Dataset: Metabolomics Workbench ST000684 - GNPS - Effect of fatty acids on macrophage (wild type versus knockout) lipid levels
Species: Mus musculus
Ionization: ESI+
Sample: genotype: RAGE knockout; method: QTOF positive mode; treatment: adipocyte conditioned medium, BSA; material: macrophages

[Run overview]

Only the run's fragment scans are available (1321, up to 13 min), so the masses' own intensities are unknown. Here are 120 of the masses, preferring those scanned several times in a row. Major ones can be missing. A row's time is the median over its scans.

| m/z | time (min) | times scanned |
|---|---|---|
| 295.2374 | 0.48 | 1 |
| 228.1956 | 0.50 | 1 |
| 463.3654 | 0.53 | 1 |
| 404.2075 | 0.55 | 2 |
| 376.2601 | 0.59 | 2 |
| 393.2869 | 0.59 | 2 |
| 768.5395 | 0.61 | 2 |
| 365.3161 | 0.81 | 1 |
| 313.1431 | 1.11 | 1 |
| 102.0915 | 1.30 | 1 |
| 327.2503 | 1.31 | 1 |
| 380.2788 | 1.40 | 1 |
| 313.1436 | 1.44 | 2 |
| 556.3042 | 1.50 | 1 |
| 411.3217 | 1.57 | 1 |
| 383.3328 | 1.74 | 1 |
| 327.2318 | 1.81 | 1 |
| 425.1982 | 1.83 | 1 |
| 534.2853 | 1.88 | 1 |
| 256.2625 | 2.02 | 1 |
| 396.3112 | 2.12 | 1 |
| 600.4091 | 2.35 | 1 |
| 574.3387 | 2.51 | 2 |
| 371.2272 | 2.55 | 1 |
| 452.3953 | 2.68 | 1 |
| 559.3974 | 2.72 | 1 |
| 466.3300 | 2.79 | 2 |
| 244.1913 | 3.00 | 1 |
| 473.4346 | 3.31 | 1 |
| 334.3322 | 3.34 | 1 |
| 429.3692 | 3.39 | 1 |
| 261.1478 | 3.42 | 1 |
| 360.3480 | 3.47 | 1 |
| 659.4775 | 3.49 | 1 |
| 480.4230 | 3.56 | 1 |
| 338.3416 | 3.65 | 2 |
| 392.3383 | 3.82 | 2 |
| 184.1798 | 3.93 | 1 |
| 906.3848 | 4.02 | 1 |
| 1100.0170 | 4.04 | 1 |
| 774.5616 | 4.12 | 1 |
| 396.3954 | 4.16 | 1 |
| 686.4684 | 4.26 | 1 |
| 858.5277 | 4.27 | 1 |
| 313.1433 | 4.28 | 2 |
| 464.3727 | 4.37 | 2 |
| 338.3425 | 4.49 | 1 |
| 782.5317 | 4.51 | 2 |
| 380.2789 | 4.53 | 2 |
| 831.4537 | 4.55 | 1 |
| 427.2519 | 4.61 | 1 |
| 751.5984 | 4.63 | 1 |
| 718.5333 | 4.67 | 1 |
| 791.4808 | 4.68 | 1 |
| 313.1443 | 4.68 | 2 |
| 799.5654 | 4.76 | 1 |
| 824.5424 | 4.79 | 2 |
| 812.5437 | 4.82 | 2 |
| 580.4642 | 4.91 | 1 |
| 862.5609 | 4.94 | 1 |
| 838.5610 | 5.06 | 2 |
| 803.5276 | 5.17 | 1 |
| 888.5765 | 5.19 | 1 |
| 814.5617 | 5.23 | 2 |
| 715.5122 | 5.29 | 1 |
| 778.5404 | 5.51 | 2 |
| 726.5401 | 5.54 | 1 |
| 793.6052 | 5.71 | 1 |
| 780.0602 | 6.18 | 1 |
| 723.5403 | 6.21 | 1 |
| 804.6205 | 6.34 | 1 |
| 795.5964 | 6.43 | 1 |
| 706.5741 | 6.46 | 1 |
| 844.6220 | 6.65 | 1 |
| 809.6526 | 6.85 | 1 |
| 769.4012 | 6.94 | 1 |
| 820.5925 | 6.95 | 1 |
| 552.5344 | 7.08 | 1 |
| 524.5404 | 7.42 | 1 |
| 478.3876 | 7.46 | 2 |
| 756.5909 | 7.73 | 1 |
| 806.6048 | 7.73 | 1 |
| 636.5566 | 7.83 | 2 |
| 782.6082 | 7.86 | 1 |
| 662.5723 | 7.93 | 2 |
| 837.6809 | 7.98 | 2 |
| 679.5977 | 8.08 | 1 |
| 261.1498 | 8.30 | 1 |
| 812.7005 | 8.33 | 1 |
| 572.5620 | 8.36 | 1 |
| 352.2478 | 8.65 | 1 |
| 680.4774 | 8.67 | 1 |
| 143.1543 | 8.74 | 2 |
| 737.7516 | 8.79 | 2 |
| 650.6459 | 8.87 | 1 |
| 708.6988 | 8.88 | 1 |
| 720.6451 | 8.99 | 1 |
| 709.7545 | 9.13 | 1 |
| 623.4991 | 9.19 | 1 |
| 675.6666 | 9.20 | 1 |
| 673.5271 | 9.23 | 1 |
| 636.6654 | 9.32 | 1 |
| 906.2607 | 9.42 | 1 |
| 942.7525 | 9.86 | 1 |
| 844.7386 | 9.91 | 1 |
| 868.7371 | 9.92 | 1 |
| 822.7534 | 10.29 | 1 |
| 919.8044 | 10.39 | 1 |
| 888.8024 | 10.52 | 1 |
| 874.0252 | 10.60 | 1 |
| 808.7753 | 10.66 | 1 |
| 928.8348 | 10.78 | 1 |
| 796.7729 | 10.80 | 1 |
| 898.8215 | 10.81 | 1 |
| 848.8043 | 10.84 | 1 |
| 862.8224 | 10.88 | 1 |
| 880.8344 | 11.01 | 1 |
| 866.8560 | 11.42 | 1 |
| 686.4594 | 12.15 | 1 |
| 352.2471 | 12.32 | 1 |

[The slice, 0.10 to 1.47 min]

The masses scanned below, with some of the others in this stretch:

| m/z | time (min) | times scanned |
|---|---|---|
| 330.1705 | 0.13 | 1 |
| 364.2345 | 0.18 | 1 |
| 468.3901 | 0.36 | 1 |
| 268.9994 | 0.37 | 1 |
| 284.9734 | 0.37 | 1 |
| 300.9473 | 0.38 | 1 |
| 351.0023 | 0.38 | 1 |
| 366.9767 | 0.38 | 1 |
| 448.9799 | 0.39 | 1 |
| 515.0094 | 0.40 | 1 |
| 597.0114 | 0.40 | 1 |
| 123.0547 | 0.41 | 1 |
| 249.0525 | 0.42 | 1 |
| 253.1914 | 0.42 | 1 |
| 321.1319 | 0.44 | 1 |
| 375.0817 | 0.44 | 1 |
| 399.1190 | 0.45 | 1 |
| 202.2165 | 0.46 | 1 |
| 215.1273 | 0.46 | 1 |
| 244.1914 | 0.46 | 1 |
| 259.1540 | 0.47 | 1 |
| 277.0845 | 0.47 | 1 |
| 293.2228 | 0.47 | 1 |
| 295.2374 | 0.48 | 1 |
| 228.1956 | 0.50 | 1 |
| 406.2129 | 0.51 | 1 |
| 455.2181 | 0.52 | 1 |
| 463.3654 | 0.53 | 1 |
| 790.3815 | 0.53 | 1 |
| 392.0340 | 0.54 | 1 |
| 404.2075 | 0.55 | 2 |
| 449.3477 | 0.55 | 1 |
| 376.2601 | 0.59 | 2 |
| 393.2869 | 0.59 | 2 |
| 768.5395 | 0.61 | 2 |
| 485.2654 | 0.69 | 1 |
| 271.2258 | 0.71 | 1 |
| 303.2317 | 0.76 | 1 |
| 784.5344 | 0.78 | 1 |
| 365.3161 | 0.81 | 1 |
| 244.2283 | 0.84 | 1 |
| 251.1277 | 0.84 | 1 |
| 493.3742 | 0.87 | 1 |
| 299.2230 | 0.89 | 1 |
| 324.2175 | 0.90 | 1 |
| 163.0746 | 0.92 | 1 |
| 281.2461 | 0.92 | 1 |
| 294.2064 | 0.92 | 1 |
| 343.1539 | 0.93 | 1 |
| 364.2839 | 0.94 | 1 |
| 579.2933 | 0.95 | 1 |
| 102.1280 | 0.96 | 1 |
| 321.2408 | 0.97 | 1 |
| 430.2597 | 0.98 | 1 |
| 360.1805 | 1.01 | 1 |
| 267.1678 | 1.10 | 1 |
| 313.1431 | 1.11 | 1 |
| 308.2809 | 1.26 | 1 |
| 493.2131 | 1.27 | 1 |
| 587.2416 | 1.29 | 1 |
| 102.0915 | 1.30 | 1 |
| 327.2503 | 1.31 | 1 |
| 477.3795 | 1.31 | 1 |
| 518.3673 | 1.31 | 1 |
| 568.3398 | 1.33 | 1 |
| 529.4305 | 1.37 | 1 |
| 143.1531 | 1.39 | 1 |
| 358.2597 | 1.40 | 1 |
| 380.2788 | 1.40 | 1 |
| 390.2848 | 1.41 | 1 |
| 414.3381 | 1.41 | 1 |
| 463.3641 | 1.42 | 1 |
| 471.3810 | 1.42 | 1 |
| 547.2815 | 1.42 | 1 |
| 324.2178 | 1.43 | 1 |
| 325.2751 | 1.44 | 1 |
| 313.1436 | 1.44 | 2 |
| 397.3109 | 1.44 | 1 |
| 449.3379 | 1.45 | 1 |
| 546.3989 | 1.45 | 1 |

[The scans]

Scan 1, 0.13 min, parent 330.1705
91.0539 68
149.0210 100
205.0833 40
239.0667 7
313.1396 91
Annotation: Tentative composition C19H24NO4+. Another ion of the same compound would help confirm this.

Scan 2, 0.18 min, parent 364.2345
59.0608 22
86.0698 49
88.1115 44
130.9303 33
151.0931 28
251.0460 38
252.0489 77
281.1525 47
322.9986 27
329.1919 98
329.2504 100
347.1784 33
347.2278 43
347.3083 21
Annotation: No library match. No confident formula. By mass alone: 88.1115 C5H14N+, 59.0608 C2H7N2+.

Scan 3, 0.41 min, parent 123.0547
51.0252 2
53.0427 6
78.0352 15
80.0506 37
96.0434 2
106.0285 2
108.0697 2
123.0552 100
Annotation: Tentative composition C6H7N2O+. This scan alone may not settle the call.

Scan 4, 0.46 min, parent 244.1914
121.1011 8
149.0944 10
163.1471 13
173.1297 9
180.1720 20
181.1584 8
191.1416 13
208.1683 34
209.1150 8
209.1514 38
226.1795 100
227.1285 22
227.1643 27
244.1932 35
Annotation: Ion C13H26NO3+, likely [M+H]+ of C13H25NO3; structure open.
Fragment ions:
- m/z 121.1011 C9H13+
- m/z 163.1471 C12H19+
- m/z 181.1584 C12H21O+ loss of CH5NO2
- m/z 208.1683 C13H22NO+ loss of 2 H2O
- m/z 226.1795 C13H24NO2+ loss of H2O
- m/z 227.1643 C13H23O3+ loss of NH3
- m/z 244.1932 precursor
Possible structures for C13H25NO3 [M+H]+ (probability):
- N-Undecanoylglycine, CCCCCCCCCCC(=O)NCC(=O)O (0.12)
- not listed (0.88)

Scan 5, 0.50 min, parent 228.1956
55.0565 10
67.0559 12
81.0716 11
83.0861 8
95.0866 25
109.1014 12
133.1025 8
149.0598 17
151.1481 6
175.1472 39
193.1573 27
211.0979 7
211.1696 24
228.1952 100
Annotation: Ion formula C13H26NO2+; adduct and structure open.
Fragment ions:
- m/z 83.0861 C6H11+
- m/z 95.0866 C7H11+
- m/z 109.1014 C8H13+
- m/z 151.1481 C11H19+ loss of C2H7NO2
- m/z 175.1472 C13H19+ loss of 2 H2O + NH3
- m/z 193.1573 C13H21O+ loss of H2O + NH3
- m/z 211.1696 C13H23O2+ loss of NH3
- m/z 228.1952 precursor

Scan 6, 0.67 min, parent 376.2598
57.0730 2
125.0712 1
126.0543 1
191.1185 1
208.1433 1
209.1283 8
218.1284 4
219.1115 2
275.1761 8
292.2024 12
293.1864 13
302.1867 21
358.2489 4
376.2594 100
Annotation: Ion formula C21H34N3O3+; adduct and structure open.
Fragment ions:
- m/z 125.0712 C6H9N2O+
- m/z 126.0543 C6H8NO2+
- m/z 191.1185 C11H15N2O+
- m/z 208.1433 C11H18N3O+
- m/z 209.1283 C11H17N2O2+
- m/z 218.1284 C12H16N3O+
- m/z 219.1115 C12H15N2O2+
- m/z 275.1761 C16H23N2O2+
- m/z 292.2024 C16H26N3O2+ loss of C5H8O
- m/z 293.1864 C16H25N2O3+ loss of C5H9N
- m/z 302.1867 C17H24N3O2+ loss of C4H10O
- m/z 358.2489 C21H32N3O2+ loss of H2O
- m/z 376.2594 precursor

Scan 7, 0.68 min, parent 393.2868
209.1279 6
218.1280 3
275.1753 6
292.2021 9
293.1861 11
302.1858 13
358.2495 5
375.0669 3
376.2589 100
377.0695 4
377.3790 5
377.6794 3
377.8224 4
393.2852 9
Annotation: Ion formula C21H37N4O3+; adduct and structure open.
Fragment ions:
- m/z 209.1279 C11H17N2O2+
- m/z 275.1753 C16H23N2O2+
- m/z 292.2021 C16H26N3O2+
- m/z 293.1861 C16H25N2O3+
- m/z 302.1858 C19H26O3+•
- m/z 358.2495 C21H32N3O2+ loss of H2O + NH3
- m/z 376.2589 C21H34N3O3+ loss of NH3
- m/z 393.2852 precursor

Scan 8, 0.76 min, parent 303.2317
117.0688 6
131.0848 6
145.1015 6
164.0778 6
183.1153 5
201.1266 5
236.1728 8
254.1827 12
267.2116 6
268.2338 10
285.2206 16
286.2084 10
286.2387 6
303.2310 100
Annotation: Ion formula C20H31O2+; adduct and structure open.
Fragment ions:
- m/z 117.0688 C9H9+
- m/z 131.0848 C10H11+
- m/z 145.1015 C11H13+
- m/z 201.1266 C14H17O+
- m/z 267.2116 C20H27+ loss of 2 H2O
- m/z 285.2206 C20H29O+ loss of H2O
- m/z 303.2310 precursor

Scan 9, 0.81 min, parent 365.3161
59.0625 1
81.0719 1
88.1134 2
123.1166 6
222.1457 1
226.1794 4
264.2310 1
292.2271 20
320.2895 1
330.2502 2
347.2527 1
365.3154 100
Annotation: Ion C22H41N2O2+, likely [M+H]+ of C22H40N2O2; structure open.
Fragment ions:
- m/z 123.1166 C9H15+
- m/z 226.1794 C13H24NO2+
- m/z 292.2271 C18H30NO2+ loss of C4H11N
- m/z 365.3154 precursor
Possible structures for C22H40N2O2 [M+H]+ (probability):
- CCC(C)(CC)C1C(=O)N(C2CC(C)(C)NC(C)(C)C2)C(=O)C1C(C)C (0.06)
- CCCCCCCCCC1CC(=O)N(C2CC(C)(C)NC(C)(C)C2)C1=O (in silico) (0.04)
- not listed (0.90)

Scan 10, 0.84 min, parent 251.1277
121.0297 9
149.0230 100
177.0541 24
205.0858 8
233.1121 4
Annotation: Ion C14H19O4+, likely [M+H]+ of C14H18O4; structure open.
Fragment ions:
- m/z 149.0230 C8H5O3+
- m/z 177.0541 C10H9O3+ loss of C4H10O
- m/z 205.0858 C12H13O3+ loss of C2H6O
Possible structures for C14H18O4 [M+H]+ (probability):
- 2-O-butyl 1-O-ethyl benzene-1,2-dicarboxylate, CCCCOC(=O)c1ccccc1C(=O)OCC (0.29)
- not listed (0.71)

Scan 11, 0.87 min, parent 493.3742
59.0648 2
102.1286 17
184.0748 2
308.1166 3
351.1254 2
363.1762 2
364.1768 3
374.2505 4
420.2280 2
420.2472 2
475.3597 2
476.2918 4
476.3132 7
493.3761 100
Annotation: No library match. No confident formula. By mass alone: 102.1286 C6H16N+.

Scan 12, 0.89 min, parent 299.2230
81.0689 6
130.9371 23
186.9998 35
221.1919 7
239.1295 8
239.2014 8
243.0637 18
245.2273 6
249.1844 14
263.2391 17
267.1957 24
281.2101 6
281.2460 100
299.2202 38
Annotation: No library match. No confident formula. Precursor loses CH4O to 267.1957.

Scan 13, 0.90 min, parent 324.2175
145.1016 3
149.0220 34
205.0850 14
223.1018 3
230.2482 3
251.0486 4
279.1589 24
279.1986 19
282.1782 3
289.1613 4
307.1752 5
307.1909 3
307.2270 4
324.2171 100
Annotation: Tentative composition C18H30NO4+.

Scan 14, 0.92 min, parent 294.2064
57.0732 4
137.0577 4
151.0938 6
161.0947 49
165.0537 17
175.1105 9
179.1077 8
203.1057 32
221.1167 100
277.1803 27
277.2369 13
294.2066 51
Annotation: Ion formula C17H28NO3+; adduct and structure open.
Fragment ions:
- m/z 165.0537 C9H9O3+
- m/z 175.1105 C12H15O+
- m/z 179.1077 C11H15O2+
- m/z 221.1167 C13H17O3+ loss of C4H11N
- m/z 277.1803 C17H25O3+ loss of NH3
- m/z 294.2066 precursor

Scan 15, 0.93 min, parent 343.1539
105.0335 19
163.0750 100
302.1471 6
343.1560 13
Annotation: Tentatively Di(propylene glycol) dibenzoate, CC(COCC(C)OC(=O)c1ccccc1)OC(=O)c1ccccc1 (C20H22O5, [M+H]+).
Fragment ions:
- m/z 105.0335 C7H5O+
- m/z 163.0750 C10H11O2+
- m/z 343.1560 precursor
Possible structures for C20H22O5 [M+H]+ (probability):
- Di(propylene glycol) dibenzoate, CC(COCC(C)OC(=O)c1ccccc1)OC(=O)c1ccccc1 (0.69)
- 2-(2-benzoyloxypropoxy)propyl benzoate, CC(COC(=O)c1ccccc1)OCC(C)OC(=O)c1ccccc1 (0.09)
- 3-(3-benzoyloxypropoxy)propyl benzoate, O=C(OCCCOCCCOC(=O)c1ccccc1)c1ccccc1 (0.08)
- 2-(1-benzoyloxypropan-2-yloxy)propyl benzoate, CC(COC(=O)c1ccccc1)OC(C)COC(=O)c1ccccc1 (0.08)
- not listed (0.06)

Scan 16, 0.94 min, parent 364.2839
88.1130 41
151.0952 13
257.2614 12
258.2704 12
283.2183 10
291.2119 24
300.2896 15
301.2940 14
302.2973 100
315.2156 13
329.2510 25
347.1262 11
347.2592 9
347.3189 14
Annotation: Tentative composition C22H38NO3+.

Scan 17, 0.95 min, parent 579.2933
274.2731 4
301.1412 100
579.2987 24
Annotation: Tentative composition C32H44NaO8+.
Fragment ions:
- m/z 301.1412 C16H22NaO4+
- m/z 579.2987 precursor

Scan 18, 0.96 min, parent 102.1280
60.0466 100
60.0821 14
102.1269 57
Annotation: Tentative composition C6H16N+.

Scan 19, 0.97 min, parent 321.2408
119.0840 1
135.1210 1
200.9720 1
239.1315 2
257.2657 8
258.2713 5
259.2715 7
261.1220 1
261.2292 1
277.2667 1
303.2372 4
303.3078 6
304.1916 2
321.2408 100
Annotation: Ion formula C18H34NaO3+; adduct and structure open. Another ion of the same compound would help confirm this.

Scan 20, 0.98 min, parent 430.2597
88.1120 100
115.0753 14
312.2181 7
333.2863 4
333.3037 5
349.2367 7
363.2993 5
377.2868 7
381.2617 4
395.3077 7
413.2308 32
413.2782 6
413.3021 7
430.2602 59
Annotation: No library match. Candidate ion formulas, none certain: C25H36NO5+, score 0.69. If C25H36NO5+: assigned product ions: 413.2308 C25H33O5+, 349.2367 C21H33O4+, 312.2181 C17H30NO4+, 115.0753 C6H11O2+.

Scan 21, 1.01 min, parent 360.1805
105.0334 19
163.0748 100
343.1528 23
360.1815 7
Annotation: Tentatively Di(propylene glycol) dibenzoate, CC(COCC(C)OC(=O)c1ccccc1)OC(=O)c1ccccc1 or a related isomer (C20H22O5, [M+NH4]+).
Fragment ions:
- m/z 105.0334 C7H5O+
- m/z 163.0748 C10H11O2+
- m/z 343.1528 C20H23O5+ loss of NH3
- m/z 360.1815 precursor
Possible structures for C20H22O5 [M+NH4]+ (probability):
- Di(propylene glycol) dibenzoate, CC(COCC(C)OC(=O)c1ccccc1)OC(=O)c1ccccc1 (0.40)
- 3-(3-benzoyloxypropoxy)propyl benzoate, O=C(OCCCOCCCOC(=O)c1ccccc1)c1ccccc1 (0.08)
- 2-(2-benzoyloxypropoxy)propyl benzoate, CC(COC(=O)c1ccccc1)OCC(C)OC(=O)c1ccccc1 (0.04)
- 2-(1-benzoyloxypropan-2-yloxy)propyl benzoate, CC(COC(=O)c1ccccc1)OC(C)COC(=O)c1ccccc1 (0.03)
- not listed (0.45)

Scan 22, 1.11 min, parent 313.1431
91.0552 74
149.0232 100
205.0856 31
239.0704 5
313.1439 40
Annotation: Likely Benzyl butyl phthalate, CCCCOC(=O)c1ccccc1C(=O)OCc1ccccc1 or a close isomer (C19H20O4, [M+H]+). Class: Benzene and substituted derivatives.
Fragment ions:
- m/z 91.0552 C7H7+
- m/z 149.0232 C8H5O3+
- m/z 205.0856 C12H13O3+
- m/z 239.0704 C15H11O3+ loss of C4H10O
- m/z 313.1439 precursor
Possible structures for C19H20O4 [M+H]+ (probability):
- Benzyl butyl phthalate, CCCCOC(=O)c1ccccc1C(=O)OCc1ccccc1 (0.45)
- not listed (0.55)

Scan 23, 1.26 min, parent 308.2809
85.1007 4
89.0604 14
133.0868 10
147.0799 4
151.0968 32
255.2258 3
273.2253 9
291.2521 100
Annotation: Tentative composition C16H38NO4+.
Fragment ions:
- m/z 85.1007 C6H13+
- m/z 151.0968 C6H15O4+
- m/z 291.2521 C16H35O4+ loss of NH3
Possible structures for C16H34O4 [M+NH4]+ (probability):
- 2-[2-(2-decoxyethoxy)ethoxy]ethanol, CCCCCCCCCCOCCOCCOCCO (0.20)
- 2-[2-[2-(3-methylnonoxy)ethoxy]ethoxy]ethanol, CCCCCCC(C)CCOCCOCCOCCO (0.04)
- 2-[2-[2-(8-methylnonoxy)ethoxy]ethoxy]ethanol, CC(C)CCCCCCCOCCOCCOCCO (0.04)
- 2-[2-[2-(2-methylnonoxy)ethoxy]ethoxy]ethanol, CCCCCCCC(C)COCCOCCOCCO (0.03)
- not listed (0.69)

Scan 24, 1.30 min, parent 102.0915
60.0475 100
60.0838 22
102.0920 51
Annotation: Tentative composition C5H12NO+.

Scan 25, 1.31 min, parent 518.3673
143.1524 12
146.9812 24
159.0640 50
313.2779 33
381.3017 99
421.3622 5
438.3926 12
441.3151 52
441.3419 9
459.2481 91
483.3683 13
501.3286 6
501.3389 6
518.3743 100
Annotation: Ion formula C27H52NO8+; adduct and structure open. This scan alone may not settle the call.

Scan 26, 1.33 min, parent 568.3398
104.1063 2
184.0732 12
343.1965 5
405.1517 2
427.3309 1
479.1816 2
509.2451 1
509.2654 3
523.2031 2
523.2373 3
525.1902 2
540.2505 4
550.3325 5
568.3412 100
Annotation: Likely the lipid LPC 22:6 (C30H50NO7P, [M+H]+).
Fragment ions:
- m/z 104.1063 C5H14NO+
- m/z 184.0732 C5H15NO4P+
- m/z 427.3309 C25H48O3P+
- m/z 509.2654 C27H42O7P+ loss of C3H9N
- m/z 550.3325 C30H49NO6P+ loss of H2O
- m/z 568.3412 precursor

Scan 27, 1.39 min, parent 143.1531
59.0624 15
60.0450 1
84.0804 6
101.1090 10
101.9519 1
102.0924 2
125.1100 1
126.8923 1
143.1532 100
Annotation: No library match. No confident formula. Precursor loses C3H9N to 84.0804. By mass alone: 84.0804 C5H10N+. Possible markers: 84.0804 (lysine or pipecolate immonium).

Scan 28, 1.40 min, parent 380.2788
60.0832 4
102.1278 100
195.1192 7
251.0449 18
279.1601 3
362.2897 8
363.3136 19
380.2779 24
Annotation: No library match. Candidate ion formulas, none certain: C22H38NO4+, score 0.19. By mass alone: 102.1278 C6H16N+.

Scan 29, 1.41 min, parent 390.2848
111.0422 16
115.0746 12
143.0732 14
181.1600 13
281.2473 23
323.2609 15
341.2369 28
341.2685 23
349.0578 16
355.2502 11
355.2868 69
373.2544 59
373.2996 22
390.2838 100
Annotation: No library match. No confident formula.

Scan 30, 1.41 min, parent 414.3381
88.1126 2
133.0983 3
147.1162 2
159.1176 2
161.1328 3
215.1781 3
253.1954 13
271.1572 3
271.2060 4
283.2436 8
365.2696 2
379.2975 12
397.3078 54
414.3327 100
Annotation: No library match. Candidate ion formulas, none certain: C27H44NO2+, score 0.88. If C27H44NO2+: assigned ions: 397.3078 C27H41O2+, 379.2975 C27H39O+, 283.2436 C21H31+, 271.2060 C19H27O+, 253.1954 C19H25+, 215.1781 C16H23+, 161.1328 C12H17+, 88.1126 C5H14N+.

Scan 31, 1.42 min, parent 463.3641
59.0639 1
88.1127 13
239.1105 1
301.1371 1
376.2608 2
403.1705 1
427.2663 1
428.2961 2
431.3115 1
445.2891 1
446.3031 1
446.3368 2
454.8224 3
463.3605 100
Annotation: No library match. Candidate ion formulas, none certain: C26H47N4O3+, score 0.79. The first would be C26H46N4O3 as [M+H]+. If C26H47N4O3+: fragments: 446.3368 C26H44N3O3+, 376.2608 C21H34N3O3+, 88.1127 C5H14N+. Precursor loses NH3 to 446.3368.

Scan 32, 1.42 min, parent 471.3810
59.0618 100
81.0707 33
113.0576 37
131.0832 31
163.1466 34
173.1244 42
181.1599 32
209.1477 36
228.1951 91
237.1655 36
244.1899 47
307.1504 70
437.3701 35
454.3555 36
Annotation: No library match. No confident formula. Precursor loses NH3 to 454.3555. By mass alone: 81.0707 C6H9+.

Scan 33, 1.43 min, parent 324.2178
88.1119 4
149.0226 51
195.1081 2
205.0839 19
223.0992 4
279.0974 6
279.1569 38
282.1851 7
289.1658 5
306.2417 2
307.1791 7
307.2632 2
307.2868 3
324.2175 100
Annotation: Tentative composition C18H30NO4+. This scan alone may not settle the call.

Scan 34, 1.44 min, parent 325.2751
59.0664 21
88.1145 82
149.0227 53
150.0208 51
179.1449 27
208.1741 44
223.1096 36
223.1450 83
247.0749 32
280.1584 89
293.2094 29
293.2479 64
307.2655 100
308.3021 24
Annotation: Tentative composition C20H37O3+.

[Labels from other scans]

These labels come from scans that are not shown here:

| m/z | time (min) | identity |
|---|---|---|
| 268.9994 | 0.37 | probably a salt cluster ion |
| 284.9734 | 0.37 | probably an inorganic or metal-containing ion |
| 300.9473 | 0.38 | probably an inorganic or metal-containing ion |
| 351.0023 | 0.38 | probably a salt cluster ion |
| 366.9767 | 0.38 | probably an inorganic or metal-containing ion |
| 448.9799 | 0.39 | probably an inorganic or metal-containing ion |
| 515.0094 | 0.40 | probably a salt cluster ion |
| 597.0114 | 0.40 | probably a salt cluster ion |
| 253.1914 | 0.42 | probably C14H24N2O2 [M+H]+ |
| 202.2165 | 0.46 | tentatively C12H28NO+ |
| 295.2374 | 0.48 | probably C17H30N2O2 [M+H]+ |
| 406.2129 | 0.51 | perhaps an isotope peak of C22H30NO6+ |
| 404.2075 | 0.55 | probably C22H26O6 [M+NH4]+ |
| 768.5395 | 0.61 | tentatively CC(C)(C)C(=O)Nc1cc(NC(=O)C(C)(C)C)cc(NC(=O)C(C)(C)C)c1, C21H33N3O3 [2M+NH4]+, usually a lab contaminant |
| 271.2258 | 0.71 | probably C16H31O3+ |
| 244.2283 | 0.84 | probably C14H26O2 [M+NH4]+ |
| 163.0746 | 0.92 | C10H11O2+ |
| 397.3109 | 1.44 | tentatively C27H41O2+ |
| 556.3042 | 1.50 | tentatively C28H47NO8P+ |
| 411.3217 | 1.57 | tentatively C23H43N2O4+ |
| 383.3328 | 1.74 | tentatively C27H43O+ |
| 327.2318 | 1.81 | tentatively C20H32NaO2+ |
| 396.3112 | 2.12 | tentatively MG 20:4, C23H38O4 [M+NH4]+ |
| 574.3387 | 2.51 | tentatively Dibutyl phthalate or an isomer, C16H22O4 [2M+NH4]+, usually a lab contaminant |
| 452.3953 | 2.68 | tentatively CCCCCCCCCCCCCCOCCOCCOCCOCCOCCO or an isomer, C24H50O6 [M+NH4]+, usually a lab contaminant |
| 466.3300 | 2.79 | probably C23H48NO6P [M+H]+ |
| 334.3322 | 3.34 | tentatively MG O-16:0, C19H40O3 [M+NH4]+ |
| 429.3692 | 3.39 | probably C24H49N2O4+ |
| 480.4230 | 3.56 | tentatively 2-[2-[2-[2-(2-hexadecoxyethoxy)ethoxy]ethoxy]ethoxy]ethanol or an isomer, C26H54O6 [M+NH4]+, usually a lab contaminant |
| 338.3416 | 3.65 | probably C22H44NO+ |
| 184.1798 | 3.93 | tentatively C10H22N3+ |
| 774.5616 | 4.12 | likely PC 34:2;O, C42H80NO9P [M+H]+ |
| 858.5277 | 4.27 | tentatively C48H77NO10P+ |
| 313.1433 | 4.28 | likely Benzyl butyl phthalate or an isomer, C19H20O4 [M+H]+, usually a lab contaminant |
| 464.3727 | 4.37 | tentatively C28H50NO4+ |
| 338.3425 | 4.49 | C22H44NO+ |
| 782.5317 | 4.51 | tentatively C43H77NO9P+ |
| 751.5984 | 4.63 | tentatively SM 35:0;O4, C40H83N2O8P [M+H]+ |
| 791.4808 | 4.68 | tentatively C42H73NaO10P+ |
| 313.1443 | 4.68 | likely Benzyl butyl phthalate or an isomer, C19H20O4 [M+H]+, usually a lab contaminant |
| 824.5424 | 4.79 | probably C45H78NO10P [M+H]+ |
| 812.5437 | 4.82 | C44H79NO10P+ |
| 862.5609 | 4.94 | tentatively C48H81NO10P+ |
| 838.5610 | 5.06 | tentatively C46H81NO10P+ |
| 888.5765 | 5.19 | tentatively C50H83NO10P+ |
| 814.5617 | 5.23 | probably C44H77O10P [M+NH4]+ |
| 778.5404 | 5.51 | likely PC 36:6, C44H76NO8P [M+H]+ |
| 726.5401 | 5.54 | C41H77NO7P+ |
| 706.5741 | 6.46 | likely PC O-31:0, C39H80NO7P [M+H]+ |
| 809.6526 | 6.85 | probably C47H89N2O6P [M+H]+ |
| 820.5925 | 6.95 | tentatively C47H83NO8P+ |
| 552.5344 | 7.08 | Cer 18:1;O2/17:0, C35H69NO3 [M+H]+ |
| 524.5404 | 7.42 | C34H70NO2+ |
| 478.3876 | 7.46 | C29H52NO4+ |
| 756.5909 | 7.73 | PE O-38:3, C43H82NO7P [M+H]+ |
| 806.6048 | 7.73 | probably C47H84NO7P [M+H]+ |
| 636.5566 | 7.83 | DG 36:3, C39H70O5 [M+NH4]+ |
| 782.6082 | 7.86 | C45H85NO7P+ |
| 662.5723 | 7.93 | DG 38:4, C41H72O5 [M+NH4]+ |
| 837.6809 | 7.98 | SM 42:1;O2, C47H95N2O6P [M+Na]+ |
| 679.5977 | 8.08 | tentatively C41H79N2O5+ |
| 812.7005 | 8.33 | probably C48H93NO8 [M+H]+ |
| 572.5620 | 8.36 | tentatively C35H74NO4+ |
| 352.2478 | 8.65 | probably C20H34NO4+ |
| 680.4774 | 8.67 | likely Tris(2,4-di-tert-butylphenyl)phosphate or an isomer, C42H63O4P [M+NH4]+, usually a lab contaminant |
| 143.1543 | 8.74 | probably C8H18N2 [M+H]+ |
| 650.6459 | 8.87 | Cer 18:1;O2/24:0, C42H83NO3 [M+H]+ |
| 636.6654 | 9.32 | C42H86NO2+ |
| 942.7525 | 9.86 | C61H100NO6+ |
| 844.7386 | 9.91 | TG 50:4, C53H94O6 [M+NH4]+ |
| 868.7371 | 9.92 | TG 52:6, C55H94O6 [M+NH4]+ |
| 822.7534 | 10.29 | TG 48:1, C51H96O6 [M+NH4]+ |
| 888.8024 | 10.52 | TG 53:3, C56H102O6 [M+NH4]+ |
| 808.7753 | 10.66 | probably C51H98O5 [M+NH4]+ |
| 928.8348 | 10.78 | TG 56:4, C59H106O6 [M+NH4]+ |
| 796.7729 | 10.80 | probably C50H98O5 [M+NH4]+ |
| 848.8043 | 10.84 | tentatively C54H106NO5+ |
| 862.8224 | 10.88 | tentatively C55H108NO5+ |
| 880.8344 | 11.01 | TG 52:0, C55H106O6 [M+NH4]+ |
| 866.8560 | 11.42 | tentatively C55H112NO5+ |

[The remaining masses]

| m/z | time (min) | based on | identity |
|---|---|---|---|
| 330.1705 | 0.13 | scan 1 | tentatively C19H24NO4+ |
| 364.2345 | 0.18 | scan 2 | unknown |
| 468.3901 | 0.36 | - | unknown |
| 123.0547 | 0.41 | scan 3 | tentatively C6H7N2O+ |
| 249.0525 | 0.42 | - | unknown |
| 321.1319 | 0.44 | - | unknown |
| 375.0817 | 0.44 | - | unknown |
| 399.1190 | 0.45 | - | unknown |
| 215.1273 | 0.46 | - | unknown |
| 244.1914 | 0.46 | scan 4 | probably C13H25NO3 [M+H]+ |
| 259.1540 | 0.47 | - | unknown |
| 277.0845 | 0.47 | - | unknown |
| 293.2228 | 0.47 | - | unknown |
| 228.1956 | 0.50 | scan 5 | C13H26NO2+ |
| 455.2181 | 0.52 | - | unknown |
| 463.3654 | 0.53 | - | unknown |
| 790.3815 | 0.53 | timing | probably [2M+NH4]+ of the molecule that gives 404.2075 (C22H26O6) |
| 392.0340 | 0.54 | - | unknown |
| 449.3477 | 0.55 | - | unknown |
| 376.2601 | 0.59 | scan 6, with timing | probably [M+H]+ of the molecule that gives 768.5395 (C21H33N3O3), usually a lab contaminant |
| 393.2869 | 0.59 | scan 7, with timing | probably [M+NH4]+ of the molecule that gives 768.5395 (C21H33N3O3), usually a lab contaminant |
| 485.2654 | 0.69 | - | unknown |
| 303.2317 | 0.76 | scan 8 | C20H31O2+ |
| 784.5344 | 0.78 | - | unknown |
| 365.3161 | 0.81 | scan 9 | probably C22H40N2O2 [M+H]+ |
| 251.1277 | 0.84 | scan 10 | probably C14H18O4 [M+H]+ |
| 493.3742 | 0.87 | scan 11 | unknown |
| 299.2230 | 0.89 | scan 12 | unknown |
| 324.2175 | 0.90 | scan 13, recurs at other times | tentatively C18H30NO4+ (perhaps background, or a peak's tail) |
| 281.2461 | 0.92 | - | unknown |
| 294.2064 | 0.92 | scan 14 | C17H28NO3+ |
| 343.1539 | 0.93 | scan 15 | tentatively Di(propylene glycol) dibenzoate, C20H22O5 [M+H]+, usually a lab contaminant |
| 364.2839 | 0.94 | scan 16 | tentatively C22H38NO3+ |
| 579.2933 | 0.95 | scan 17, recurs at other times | tentatively C32H44NaO8+ (perhaps background, or a peak's tail) |
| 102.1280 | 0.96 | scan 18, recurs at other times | tentatively C6H16N+ (perhaps background, or a peak's tail) |
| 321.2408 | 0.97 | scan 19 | probably C18H34NaO3+ |
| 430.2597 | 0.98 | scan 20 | unknown |
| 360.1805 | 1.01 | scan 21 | tentatively Di(propylene glycol) dibenzoate or an isomer, C20H22O5 [M+NH4]+, usually a lab contaminant |
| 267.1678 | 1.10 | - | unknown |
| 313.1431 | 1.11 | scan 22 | likely Benzyl butyl phthalate or an isomer, C19H20O4 [M+H]+, usually a lab contaminant |
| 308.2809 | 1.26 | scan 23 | tentatively C16H38NO4+ |
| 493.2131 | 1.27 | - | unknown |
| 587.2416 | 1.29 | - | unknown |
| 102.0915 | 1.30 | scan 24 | tentatively C5H12NO+ |
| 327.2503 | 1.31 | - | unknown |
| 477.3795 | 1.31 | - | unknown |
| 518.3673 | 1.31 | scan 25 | probably C27H52NO8+ |
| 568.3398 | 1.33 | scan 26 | likely LPC 22:6, C30H50NO7P [M+H]+ |
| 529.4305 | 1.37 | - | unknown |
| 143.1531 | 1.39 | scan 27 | unknown |
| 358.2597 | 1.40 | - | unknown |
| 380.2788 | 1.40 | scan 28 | unknown |
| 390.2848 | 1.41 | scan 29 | unknown |
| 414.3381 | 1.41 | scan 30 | unknown |
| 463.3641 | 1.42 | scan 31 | unknown |
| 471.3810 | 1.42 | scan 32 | unknown |
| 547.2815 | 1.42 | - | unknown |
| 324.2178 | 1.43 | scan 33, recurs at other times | tentatively C18H30NO4+ (perhaps background, or a peak's tail) |
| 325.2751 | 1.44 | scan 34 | tentatively C20H37O3+ |
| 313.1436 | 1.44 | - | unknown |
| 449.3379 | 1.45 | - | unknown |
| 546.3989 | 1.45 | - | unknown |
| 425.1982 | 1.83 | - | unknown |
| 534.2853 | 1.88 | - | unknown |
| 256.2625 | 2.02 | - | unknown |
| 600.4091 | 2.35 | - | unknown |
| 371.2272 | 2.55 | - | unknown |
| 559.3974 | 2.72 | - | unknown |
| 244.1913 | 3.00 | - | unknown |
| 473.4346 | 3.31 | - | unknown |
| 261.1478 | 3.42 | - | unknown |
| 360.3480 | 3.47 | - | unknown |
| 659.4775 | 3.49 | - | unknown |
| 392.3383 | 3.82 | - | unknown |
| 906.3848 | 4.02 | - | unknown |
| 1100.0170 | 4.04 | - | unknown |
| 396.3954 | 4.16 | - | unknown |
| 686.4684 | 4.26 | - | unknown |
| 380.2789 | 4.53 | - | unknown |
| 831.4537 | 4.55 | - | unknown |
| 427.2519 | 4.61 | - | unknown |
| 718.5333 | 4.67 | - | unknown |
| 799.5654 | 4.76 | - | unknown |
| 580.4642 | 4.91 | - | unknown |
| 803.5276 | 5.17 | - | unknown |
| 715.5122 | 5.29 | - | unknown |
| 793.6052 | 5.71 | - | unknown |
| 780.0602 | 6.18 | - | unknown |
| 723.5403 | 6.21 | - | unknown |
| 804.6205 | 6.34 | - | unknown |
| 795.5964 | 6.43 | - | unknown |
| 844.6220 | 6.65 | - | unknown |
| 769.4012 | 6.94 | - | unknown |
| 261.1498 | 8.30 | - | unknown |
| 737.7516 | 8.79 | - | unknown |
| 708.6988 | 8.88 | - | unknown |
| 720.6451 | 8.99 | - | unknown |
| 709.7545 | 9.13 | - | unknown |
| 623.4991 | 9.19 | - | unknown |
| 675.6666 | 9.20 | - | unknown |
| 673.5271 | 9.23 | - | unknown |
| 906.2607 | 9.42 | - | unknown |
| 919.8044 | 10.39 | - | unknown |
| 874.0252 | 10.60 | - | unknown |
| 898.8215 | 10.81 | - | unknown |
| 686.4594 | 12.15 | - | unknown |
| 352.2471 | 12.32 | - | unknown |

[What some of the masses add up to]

- At 0.55 min, 2 masses probably come from one molecule, C22H26O6: 404.2075 [M+NH4]+ and 790.3815 [2M+NH4]+.
- At 0.61 min, 3 masses probably come from one molecule, tentatively CC(C)(C)C(=O)Nc1cc(NC(=O)C(C)(C)C)cc(NC(=O)C(C)(C)C)c1 (C21H33N3O3), usually a lab contaminant: 768.5395 [2M+NH4]+, 376.2601 [M+H]+ and 393.2869 [M+NH4]+.